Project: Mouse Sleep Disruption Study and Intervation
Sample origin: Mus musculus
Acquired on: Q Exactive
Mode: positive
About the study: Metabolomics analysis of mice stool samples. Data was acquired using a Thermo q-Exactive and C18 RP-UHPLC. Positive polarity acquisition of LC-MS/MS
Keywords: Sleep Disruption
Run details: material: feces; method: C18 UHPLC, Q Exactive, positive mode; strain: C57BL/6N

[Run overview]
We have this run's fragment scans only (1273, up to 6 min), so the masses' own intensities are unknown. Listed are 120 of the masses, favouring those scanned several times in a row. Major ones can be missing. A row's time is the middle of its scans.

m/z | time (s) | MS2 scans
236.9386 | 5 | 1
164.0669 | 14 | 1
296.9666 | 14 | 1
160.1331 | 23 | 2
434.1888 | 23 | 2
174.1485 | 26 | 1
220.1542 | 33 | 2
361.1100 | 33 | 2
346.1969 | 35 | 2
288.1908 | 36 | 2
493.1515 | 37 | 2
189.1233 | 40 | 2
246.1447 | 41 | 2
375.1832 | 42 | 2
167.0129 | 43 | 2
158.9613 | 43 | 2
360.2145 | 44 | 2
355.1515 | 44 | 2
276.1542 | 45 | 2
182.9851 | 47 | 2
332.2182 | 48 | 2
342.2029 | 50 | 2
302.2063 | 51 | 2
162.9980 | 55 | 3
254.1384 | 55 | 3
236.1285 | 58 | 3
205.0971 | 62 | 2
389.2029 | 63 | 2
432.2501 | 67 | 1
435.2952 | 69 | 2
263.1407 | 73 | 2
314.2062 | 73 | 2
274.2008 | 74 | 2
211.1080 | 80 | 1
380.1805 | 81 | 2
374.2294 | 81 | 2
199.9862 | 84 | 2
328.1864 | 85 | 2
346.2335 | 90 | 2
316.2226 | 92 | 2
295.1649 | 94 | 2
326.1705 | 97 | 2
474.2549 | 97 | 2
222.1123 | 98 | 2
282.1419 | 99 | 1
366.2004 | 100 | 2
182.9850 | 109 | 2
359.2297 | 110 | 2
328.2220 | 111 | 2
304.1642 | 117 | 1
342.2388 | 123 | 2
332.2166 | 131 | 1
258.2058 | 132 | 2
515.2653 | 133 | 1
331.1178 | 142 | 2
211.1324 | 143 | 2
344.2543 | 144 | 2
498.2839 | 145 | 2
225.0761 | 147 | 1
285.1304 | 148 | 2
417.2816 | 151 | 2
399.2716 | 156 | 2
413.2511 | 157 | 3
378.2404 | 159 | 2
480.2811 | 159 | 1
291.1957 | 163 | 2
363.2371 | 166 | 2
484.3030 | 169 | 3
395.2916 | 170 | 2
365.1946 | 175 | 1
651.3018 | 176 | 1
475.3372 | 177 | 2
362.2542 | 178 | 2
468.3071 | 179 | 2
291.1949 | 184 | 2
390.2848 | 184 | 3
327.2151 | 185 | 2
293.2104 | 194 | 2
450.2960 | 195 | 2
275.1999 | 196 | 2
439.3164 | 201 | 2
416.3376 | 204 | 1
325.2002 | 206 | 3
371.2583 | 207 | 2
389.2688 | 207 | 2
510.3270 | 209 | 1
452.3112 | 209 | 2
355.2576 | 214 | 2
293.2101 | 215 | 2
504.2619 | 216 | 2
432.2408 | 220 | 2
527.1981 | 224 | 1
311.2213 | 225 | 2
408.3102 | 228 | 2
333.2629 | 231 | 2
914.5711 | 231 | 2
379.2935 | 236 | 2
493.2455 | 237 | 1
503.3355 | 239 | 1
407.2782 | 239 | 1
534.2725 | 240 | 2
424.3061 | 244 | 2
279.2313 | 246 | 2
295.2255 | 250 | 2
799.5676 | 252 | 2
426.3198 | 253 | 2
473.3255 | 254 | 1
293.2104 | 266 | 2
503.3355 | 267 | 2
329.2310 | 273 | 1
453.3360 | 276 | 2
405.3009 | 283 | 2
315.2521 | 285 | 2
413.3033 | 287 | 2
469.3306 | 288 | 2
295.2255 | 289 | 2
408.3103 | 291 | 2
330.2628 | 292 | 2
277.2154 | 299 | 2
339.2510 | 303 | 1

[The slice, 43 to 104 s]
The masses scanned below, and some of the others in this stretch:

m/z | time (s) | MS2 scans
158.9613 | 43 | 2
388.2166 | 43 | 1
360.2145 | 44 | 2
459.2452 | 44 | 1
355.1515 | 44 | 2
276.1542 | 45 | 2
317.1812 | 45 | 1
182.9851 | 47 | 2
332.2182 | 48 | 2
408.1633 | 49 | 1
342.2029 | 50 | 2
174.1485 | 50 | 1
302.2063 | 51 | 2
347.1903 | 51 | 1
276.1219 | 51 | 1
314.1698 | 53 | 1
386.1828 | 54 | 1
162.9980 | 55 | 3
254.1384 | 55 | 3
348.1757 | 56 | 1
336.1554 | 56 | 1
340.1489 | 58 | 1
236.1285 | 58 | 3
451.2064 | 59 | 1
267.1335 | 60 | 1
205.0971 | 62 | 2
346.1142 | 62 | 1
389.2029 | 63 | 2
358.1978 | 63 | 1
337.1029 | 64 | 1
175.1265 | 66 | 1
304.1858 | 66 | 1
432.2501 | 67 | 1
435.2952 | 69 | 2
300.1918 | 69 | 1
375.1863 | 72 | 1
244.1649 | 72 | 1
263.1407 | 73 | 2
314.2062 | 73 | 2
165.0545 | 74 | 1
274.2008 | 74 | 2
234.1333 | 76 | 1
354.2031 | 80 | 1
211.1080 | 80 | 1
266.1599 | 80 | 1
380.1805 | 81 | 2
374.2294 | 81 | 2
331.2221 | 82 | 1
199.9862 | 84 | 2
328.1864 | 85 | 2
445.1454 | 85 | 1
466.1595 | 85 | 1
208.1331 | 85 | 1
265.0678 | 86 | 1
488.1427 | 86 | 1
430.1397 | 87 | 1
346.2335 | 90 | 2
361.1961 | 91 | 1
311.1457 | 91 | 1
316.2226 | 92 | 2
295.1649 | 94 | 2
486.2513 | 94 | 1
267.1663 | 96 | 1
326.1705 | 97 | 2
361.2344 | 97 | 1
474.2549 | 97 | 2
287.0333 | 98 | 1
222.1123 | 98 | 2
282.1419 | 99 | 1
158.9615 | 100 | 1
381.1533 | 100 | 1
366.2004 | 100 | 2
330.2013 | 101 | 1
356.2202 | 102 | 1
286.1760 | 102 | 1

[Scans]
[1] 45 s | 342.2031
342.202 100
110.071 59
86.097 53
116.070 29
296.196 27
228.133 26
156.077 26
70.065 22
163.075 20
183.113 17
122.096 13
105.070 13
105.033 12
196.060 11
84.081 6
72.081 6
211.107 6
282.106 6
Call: Ion formula probably C16H28N3O5+.
Assigned peaks: 70.065: C4H8N+; 72.081: C4H10N+; 84.081: C5H10N+; 86.097: C5H12N+; 105.033: C7H5O+; 105.070: C8H9+; 110.071: C5H8N3+; 116.070: C5H10NO2+; 122.096: C8H12N+; 156.077: C6H10N3O2+; 163.075: C10H11O2+; 183.113: C9H15N2O2+; 196.060: C9H10NO4+; 211.107: C10H15N2O3+; 228.133: C10H18N3O3+; 296.196: C15H26N3O3+ loss of CH2O2; 342.202: C16H28N3O5+ (precursor)

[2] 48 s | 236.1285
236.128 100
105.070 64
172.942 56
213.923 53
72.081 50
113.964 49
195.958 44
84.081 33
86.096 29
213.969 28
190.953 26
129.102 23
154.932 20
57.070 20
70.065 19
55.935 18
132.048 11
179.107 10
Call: Ion formula C13H18NO3+; adduct and structure open. A better scan would help confirm this.

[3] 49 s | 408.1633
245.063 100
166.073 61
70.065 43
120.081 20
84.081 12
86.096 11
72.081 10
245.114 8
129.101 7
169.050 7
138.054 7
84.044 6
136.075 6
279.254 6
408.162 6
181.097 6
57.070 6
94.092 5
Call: Fragments with one fitting formula: 120.081 C8H10N+, 86.096 C5H12N+, 84.081 C5H10N+, 84.044 C4H6NO+, 72.081 C4H10N+, 70.065 C4H8N+, 57.070 C4H9+.

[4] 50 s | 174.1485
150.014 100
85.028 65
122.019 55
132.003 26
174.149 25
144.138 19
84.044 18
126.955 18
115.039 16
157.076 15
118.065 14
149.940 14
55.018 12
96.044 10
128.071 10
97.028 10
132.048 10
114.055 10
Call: Ion formula probably C9H20NO2+. Much of the strong signal is not assigned to this ion.

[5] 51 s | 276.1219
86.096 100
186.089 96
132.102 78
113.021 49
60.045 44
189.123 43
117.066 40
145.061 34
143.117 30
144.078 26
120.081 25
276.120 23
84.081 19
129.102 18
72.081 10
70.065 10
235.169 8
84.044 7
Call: C13H19NNaO4+; most likely C13H19NO4 as [M+Na]+. No structure assigned. A better scan would help confirm this.
Assigned peaks: 60.045: C2H6NO+; 70.065: C4H8N+; 72.081: C4H10N+; 84.044: C4H6NO+; 84.081: C5H10N+; 86.096: C5H12N+; 113.021: C3H6NaO3+; 120.081: C8H10N+; 132.102: C6H14NO2+; 144.078: C8H11NNa+; 186.089: C10H13NNaO+ loss of C3H6O3; 276.120: C13H19NNaO4+ (precursor)

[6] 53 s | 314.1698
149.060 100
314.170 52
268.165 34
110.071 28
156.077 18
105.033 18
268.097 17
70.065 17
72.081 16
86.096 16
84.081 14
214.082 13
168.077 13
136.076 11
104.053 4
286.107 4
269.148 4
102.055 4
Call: Neutral losses: CH2O2 to 268.165. Candidate ion formulas, none certain: C14H24N3O5+ 0.83. The first would be C14H23N3O5 as [M+H]+. Under C14H24N3O5+: assigned ions: 268.165 C13H22N3O3+, 214.082 C8H12N3O4+, 168.077 C7H10N3O2+, 156.077 C6H10N3O2+, 149.060 C9H9O2+, 136.076 C8H10NO+, 110.071 C5H8N3+, 105.033 C7H5O+, 86.096 C5H12N+, 84.081 C5H10N+, 72.081 C4H10N+, 70.065 C4H8N+.

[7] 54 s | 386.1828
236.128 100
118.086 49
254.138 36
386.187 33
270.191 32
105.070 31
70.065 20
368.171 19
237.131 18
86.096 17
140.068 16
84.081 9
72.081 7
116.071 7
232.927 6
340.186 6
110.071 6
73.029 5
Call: Neutral losses: H2O to 368.171. Fragments with one fitting formula: 118.086 C5H12NO2+, 116.071 C5H10NO2+, 105.070 C8H9+, 86.096 C5H12N+, 84.081 C5H10N+, 72.081 C4H10N+, 70.065 C4H8N+.

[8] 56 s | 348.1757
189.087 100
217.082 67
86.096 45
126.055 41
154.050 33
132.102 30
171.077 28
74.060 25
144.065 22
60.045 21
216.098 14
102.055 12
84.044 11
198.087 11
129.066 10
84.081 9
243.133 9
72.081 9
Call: C14H26N3O7+; most likely C14H25N3O7 as [M+H]+. No structure assigned.
Possible structures for C14H25N3O7 [M+H]+ (probability): 24% Ser-Glu-Leu, CC(C)CC(NC(=O)C(CCC(=O)O)NC(=O)C(N)CO)C(=O)O; 7% Ser-Glu-Ile, CCC(C)C(NC(=O)C(CCC(=O)O)NC(=O)C(N)CO)C(=O)O; 69% not listed
Assigned peaks: 60.045: C2H6NO+; 72.081: C4H10N+; 74.060: C3H8NO+; 84.044: C4H6NO+; 84.081: C5H10N+; 86.096: C5H12N+; 102.055: C4H8NO2+; 126.055: C6H8NO2+; 129.066: C5H9N2O2+; 132.102: C6H14NO2+; 144.065: C6H10NO3+; 154.050: C7H8NO3+; 171.077: C7H11N2O3+; 189.087: C7H13N2O4+; 198.087: C8H12N3O3+; 216.098: C8H14N3O4+; 217.082: C8H13N2O5+; 243.133: C11H19N2O4+

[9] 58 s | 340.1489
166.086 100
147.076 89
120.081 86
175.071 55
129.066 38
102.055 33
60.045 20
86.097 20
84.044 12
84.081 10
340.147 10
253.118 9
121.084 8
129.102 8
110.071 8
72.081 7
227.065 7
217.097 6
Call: [M+H]+ of C15H21N3O6; a weak lead is Ser-Ser-Phe, NC(CO)C(=O)NC(CO)C(=O)NC(Cc1ccccc1)C(=O)O or something close to it.
Assigned peaks: 60.045: C2H6NO+; 72.081: C4H10N+; 84.044: C4H6NO+; 84.081: C5H10N+; 86.097: C5H12N+; 102.055: C4H8NO2+; 110.071: C5H8N3+; 120.081: C8H10N+; 129.066: C5H9N2O2+; 129.102: C6H13N2O+; 147.076: C5H11N2O3+; 166.086: C9H12NO2+; 175.071: C6H11N2O4+; 217.097: C12H13N2O2+; 227.065: C9H11N2O5+; 253.118: C12H17N2O4+ loss of C3H5NO2; 340.147: C15H22N3O6+ (precursor)

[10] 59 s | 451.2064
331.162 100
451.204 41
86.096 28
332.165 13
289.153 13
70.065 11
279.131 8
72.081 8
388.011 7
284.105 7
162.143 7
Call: Neutral losses: C6H10O5 to 289.153. Fragments with one fitting formula: 86.096 C5H12N+, 72.081 C4H10N+, 70.065 C4H8N+.

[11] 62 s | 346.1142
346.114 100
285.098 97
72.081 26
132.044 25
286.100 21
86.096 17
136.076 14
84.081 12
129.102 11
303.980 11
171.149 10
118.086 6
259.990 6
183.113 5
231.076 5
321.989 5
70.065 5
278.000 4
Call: Fragments with one fitting formula: 118.086 C5H12NO2+, 86.096 C5H12N+, 84.081 C5H10N+, 72.081 C4H10N+, 70.065 C4H8N+.

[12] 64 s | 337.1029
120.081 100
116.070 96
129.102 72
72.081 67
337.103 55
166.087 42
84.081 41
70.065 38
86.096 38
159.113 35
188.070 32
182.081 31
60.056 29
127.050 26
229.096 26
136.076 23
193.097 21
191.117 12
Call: Fragments with one fitting formula: 120.081 C8H10N+, 116.070 C5H10NO2+, 86.096 C5H12N+, 84.081 C5H10N+, 72.081 C4H10N+, 70.065 C4H8N+. Candidate ion formulas, none certain: C15H17N2O7+ 0.40.

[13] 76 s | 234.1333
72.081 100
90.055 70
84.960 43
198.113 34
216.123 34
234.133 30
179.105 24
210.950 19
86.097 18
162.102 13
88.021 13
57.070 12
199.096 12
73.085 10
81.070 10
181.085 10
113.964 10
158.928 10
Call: Ion formula probably C10H20NO5+.
Possible structures for C10H19NO5 [M+H]+ (probability): 36% CC(O)C(C)(C)C(O)C(=O)NCCC(=O)O; 64% not listed
Assigned peaks: 57.070: C4H9+; 72.081: C4H10N+; 81.070: C6H9+; 86.097: C5H12N+; 90.055: C3H8NO2+; 181.085: C10H13O3+ loss of 2 H2O + NH3; 198.113: C10H16NO3+ loss of 2 H2O; 199.096: C10H15O4+ loss of H2O + NH3; 216.123: C10H18NO4+ loss of H2O; 234.133: C10H20NO5+ (precursor)

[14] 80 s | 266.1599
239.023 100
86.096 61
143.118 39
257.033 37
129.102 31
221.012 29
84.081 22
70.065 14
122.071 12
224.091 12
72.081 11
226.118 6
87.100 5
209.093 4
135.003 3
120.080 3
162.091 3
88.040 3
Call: Neutral losses: C6H12O6 to 86.096. Fragments with one fitting formula: 86.096 C5H12N+, 84.081 C5H10N+, 72.081 C4H10N+, 70.065 C4H8N+.

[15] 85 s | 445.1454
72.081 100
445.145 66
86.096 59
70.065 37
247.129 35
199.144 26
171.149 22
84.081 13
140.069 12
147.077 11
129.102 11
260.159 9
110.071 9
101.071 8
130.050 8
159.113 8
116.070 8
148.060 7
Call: Fragments with one fitting formula: 130.050 C5H8NO3+, 116.070 C5H10NO2+, 101.071 C4H9N2O+, 86.096 C5H12N+, 84.081 C5H10N+, 72.081 C4H10N+, 70.065 C4H8N+. Candidate ion formulas, none certain: C19H21N6O7+ 0.11.

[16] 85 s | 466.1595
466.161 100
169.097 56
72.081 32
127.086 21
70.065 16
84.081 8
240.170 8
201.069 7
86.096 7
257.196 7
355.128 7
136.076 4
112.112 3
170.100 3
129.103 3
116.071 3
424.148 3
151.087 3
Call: Fragments with one fitting formula: 129.103 C6H13N2O+, 116.071 C5H10NO2+, 112.112 C7H14N+, 86.096 C5H12N+, 84.081 C5H10N+, 72.081 C4H10N+, 70.065 C4H8N+. Candidate ion formulas, none certain: C24H24N3O7+ 0.45.

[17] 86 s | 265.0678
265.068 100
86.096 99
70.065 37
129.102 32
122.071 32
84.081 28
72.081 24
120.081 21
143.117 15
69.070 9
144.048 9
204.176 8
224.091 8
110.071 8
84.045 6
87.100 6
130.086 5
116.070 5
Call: Fragments with one fitting formula: 86.096 C5H12N+, 84.045 C4H6NO+, 69.070 C5H9+.

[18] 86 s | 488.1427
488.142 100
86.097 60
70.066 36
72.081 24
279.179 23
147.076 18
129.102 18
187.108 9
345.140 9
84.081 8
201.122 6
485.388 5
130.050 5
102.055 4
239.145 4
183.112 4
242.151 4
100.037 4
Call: Fragments with one fitting formula: 147.076 C5H11N2O3+, 130.050 C5H8NO3+, 102.055 C4H8NO2+, 86.097 C5H12N+, 84.081 C5H10N+, 72.081 C4H10N+, 70.066 C4H8N+.

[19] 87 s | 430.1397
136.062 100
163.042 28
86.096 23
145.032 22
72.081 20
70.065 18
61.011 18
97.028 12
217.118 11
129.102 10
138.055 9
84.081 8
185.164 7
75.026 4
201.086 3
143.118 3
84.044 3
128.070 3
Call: C16H24N5O7S+; most likely C16H23N5O7S as [M+H]+. No structure assigned.
Possible structures for C16H23N5O7S [M+H]+ (probability): 20% CSCC1OC(n2cnc3c(NC4OC(CO)C(O)C4O)ncnc32)C(O)C1O (in silico); 80% not listed
Assigned peaks: 61.011: C2H5S+; 70.065: C4H8N+; 72.081: C4H10N+; 75.026: C3H7S+; 84.081: C5H10N+; 86.096: C5H12N+; 97.028: C5H5O2+; 129.102: C6H13N2O+; 136.062: C5H6N5+; 138.055: C7H8NO2+; 145.032: C6H9O2S+; 163.042: C6H11O3S+; 185.164: C10H21N2O+; 217.118: C9H17N2O4+

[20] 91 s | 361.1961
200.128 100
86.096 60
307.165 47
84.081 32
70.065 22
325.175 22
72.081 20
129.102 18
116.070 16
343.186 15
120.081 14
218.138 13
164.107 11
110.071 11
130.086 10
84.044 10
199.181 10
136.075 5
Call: C16H29N2O7+; most likely C16H28N2O7 as [M+H]+. No structure assigned.
Assigned peaks: 70.065: C4H8N+; 72.081: C4H10N+; 84.044: C4H6NO+; 84.081: C5H10N+; 86.096: C5H12N+; 116.070: C5H10NO2+; 120.081: C8H10N+; 129.102: C6H13N2O+; 130.086: C6H12NO2+; 136.075: C8H10NO+; 164.107: C10H14NO+; 199.181: C11H23N2O+; 200.128: C10H18NO3+; 218.138: C10H20NO4+; 307.165: C16H23N2O4+ loss of 3 H2O; 325.175: C16H25N2O5+ loss of 2 H2O; 343.186: C16H27N2O6+ loss of H2O

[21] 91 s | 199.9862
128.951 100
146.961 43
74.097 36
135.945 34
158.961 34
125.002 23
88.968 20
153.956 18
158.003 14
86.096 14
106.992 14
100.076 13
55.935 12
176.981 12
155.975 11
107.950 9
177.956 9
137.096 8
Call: Likely iron adduct ion: FeC5H8N2O3+. A better scan would help confirm this.

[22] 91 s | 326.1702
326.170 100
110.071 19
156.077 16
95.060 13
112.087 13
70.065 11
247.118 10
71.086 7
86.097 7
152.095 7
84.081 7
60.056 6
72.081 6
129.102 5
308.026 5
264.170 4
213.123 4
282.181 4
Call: C15H24N3O5+; most likely C15H23N3O5 as [M+H]+. No structure assigned.
Possible structures for C15H23N3O5 [M+H]+ (probability): 15% O=C(O)CCCCCCCC(=O)NC(Cc1cnc[nH]1)C(=O)O (in silico); 85% not listed
Assigned peaks: 70.065: C4H8N+; 71.086: C5H11+; 72.081: C4H10N+; 84.081: C5H10N+; 86.097: C5H12N+; 95.060: C5H7N2+; 110.071: C5H8N3+; 112.087: C5H10N3+; 129.102: C6H13N2O+; 152.095: C8H12N2O+•; 156.077: C6H10N3O2+; 213.123: C10H17N2O3+; 264.170: C14H22N3O2+ loss of CH2O3; 282.181: C14H24N3O3+ loss of CO2; 326.170: C15H24N3O5+ (precursor)

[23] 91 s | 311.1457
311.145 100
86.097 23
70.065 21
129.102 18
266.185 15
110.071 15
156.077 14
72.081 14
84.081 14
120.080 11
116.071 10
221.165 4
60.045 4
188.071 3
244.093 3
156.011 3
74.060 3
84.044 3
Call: Possibly a dimer of the ion at 156.077. Fragments with one fitting formula: 120.080 C8H10N+, 116.071 C5H10NO2+, 86.097 C5H12N+, 84.081 C5H10N+, 84.044 C4H6NO+, 74.060 C3H8NO+, 72.081 C4H10N+, 70.065 C4H8N+, 60.045 C2H6NO+.

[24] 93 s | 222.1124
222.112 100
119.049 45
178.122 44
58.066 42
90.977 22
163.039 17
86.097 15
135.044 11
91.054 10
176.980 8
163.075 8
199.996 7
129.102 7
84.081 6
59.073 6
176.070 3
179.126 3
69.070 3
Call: Ion formula probably C12H16NO3+.
Assigned peaks: 58.066: C3H8N+; 69.070: C5H9+; 84.081: C5H10N+; 86.097: C5H12N+; 91.054: C7H7+; 119.049: C8H7O+; 135.044: C8H7O2+ loss of C4H9NO; 163.039: C9H7O3+ loss of C3H9N; 163.075: C10H11O2+ loss of C2H5NO; 176.070: C10H10NO2+ loss of C2H6O; 178.122: C11H16NO+ loss of CO2; 222.112: C12H16NO3+ (precursor)

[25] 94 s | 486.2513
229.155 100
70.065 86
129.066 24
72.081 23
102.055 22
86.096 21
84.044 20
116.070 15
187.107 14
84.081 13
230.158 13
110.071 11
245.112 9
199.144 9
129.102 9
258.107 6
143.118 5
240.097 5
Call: Ion formula probably C21H36N5O8+. A better scan would help confirm this.
Assigned peaks: 70.065: C4H8N+; 72.081: C4H10N+; 84.044: C4H6NO+; 84.081: C5H10N+; 86.096: C5H12N+; 102.055: C4H8NO2+; 110.071: C5H8N3+; 116.070: C5H10NO2+; 129.066: C5H9N2O2+; 129.102: C6H13N2O+; 143.118: C7H15N2O+; 187.107: C8H15N2O3+; 199.144: C10H19N2O2+; 229.155: C11H21N2O3+; 240.097: C10H14N3O4+; 245.112: C10H17N2O5+; 258.107: C10H16N3O5+

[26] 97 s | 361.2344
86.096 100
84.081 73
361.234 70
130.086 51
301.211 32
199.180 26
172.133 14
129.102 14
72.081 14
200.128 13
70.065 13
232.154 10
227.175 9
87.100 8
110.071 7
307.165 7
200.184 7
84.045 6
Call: C17H33N2O6+; most likely C17H32N2O6 as [M+H]+. No structure assigned. Class: Carboxylic acids and derivatives.
Assigned peaks: 70.065: C4H8N+; 72.081: C4H10N+; 84.045: C4H6NO+; 84.081: C5H10N+; 86.096: C5H12N+; 129.102: C6H13N2O+; 130.086: C6H12NO2+; 172.133: C9H18NO2+; 199.180: C11H23N2O+; 200.128: C10H18NO3+; 227.175: C12H23N2O2+; 232.154: C11H22NO4+; 301.211: C15H29N2O4+ loss of C2H4O2; 361.234: C17H33N2O6+ (precursor)

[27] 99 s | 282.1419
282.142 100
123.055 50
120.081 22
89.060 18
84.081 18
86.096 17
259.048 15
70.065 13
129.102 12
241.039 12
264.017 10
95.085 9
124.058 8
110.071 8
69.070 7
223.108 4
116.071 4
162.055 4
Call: C11H21N3NaO4+; most likely C11H21N3O4 as [M+Na]+. No structure assigned. This ion alone may not settle the call.
Assigned peaks: 69.070: C5H9+; 70.065: C4H8N+; 84.081: C5H10N+; 86.096: C5H12N+; 89.060: C4H9O2+; 95.085: C7H11+; 110.071: C5H8N3+; 116.071: C5H10NO2+; 120.081: C8H10N+; 123.055: C6H7N2O+; 129.102: C6H13N2O+; 162.055: C9H8NO2+; 223.108: C11H15N2O3+; 282.142: C11H21N3NaO4+ (precursor)

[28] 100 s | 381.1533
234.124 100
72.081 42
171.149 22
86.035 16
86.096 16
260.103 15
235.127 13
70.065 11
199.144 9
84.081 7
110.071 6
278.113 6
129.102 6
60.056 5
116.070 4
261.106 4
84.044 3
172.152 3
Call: Fragments with one fitting formula: 129.102 C6H13N2O+, 86.096 C5H12N+, 84.081 C5H10N+, 72.081 C4H10N+, 70.065 C4H8N+.

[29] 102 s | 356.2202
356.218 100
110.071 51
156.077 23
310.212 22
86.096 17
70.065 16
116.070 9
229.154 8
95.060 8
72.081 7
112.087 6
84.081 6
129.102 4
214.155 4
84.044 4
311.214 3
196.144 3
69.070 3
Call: C17H30N3O5+; most likely C17H29N3O5 as [M+H]+. No structure assigned.
Assigned peaks: 69.070: C5H9+; 70.065: C4H8N+; 72.081: C4H10N+; 84.044: C4H6NO+; 84.081: C5H10N+; 86.096: C5H12N+; 95.060: C5H7N2+; 110.071: C5H8N3+; 112.087: C5H10N3+; 116.070: C5H10NO2+; 129.102: C6H13N2O+; 156.077: C6H10N3O2+; 196.144: C10H18N3O+; 214.155: C10H20N3O2+; 229.154: C11H21N2O3+; 310.212: C16H28N3O3+ loss of CH2O2; 356.218: C17H30N3O5+ (precursor)

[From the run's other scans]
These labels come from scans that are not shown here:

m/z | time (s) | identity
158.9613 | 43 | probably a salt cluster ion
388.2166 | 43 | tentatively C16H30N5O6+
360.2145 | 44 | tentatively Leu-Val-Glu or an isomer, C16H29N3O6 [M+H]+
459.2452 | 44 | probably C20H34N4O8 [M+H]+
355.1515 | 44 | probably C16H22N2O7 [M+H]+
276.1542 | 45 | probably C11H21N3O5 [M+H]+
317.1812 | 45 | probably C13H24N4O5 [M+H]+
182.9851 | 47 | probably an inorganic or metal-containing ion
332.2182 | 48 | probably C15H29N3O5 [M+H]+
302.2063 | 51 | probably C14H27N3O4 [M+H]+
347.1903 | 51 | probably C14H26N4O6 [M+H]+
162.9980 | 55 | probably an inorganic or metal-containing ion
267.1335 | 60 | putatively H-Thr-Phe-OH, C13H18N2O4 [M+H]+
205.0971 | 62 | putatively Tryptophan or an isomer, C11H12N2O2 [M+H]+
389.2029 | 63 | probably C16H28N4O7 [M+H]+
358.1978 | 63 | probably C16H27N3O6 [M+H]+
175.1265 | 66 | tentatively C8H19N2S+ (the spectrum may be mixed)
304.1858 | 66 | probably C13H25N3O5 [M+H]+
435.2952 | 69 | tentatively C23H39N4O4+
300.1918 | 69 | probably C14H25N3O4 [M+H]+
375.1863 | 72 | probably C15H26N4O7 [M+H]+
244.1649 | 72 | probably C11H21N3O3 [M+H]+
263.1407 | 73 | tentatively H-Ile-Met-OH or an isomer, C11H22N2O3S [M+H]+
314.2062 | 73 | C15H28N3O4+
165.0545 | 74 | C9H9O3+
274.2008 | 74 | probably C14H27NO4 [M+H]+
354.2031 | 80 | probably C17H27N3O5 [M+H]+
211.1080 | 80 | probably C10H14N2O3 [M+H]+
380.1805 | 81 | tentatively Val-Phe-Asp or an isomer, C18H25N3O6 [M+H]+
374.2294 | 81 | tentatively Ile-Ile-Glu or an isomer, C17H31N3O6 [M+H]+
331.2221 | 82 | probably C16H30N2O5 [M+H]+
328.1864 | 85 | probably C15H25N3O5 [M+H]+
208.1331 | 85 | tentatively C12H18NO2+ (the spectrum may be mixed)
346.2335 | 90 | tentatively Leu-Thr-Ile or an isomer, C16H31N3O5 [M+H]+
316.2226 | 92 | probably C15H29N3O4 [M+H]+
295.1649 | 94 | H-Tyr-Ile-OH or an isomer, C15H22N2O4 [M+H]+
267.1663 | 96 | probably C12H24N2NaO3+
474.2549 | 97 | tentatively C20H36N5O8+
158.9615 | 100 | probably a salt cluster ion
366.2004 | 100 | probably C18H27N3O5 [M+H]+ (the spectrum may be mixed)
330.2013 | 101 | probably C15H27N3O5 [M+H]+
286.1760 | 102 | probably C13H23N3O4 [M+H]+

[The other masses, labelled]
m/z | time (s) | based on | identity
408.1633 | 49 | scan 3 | unassigned
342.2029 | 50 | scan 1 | tentatively C16H28N3O5+
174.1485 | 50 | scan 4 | tentatively C9H20NO2+ (the spectrum may be mixed)
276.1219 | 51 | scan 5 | probably C13H19NO4 [M+Na]+
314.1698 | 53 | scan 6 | unassigned
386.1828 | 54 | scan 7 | unassigned
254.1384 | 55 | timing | probably [M+H]+ of the molecule that gives 276.1219 (C13H19NO4)
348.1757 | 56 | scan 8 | probably C14H25N3O7 [M+H]+
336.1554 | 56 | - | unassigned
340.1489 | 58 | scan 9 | tentatively Ser-Ser-Phe or an isomer, C15H21N3O6 [M+H]+
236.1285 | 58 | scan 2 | probably C13H18NO3+
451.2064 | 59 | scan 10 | unassigned
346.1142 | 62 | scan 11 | unassigned
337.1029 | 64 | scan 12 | unassigned
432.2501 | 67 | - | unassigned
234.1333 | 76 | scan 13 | tentatively C10H20NO5+
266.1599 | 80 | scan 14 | unassigned
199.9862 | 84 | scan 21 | probably an iron adduct ion
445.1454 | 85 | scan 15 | unassigned
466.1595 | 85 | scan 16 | unassigned
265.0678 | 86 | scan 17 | unassigned
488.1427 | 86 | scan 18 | unassigned
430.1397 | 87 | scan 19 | probably C16H23N5O7S [M+H]+
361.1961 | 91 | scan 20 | probably C16H28N2O7 [M+H]+
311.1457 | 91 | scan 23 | unassigned
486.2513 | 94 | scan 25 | tentatively C21H36N5O8+
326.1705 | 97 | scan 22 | probably C15H23N3O5 [M+H]+
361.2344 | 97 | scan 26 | probably C17H32N2O6 [M+H]+
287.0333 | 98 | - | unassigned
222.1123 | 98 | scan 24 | tentatively C12H16NO3+
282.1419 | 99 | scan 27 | probably C11H21N3O4 [M+Na]+
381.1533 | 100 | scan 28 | unassigned
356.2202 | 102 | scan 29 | probably C17H29N3O5 [M+H]+

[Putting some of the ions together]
- At 51 s, 2 masses probably come from one molecule, C13H19NO4: 276.1219 [M+Na]+ and 254.1384 [M+H]+.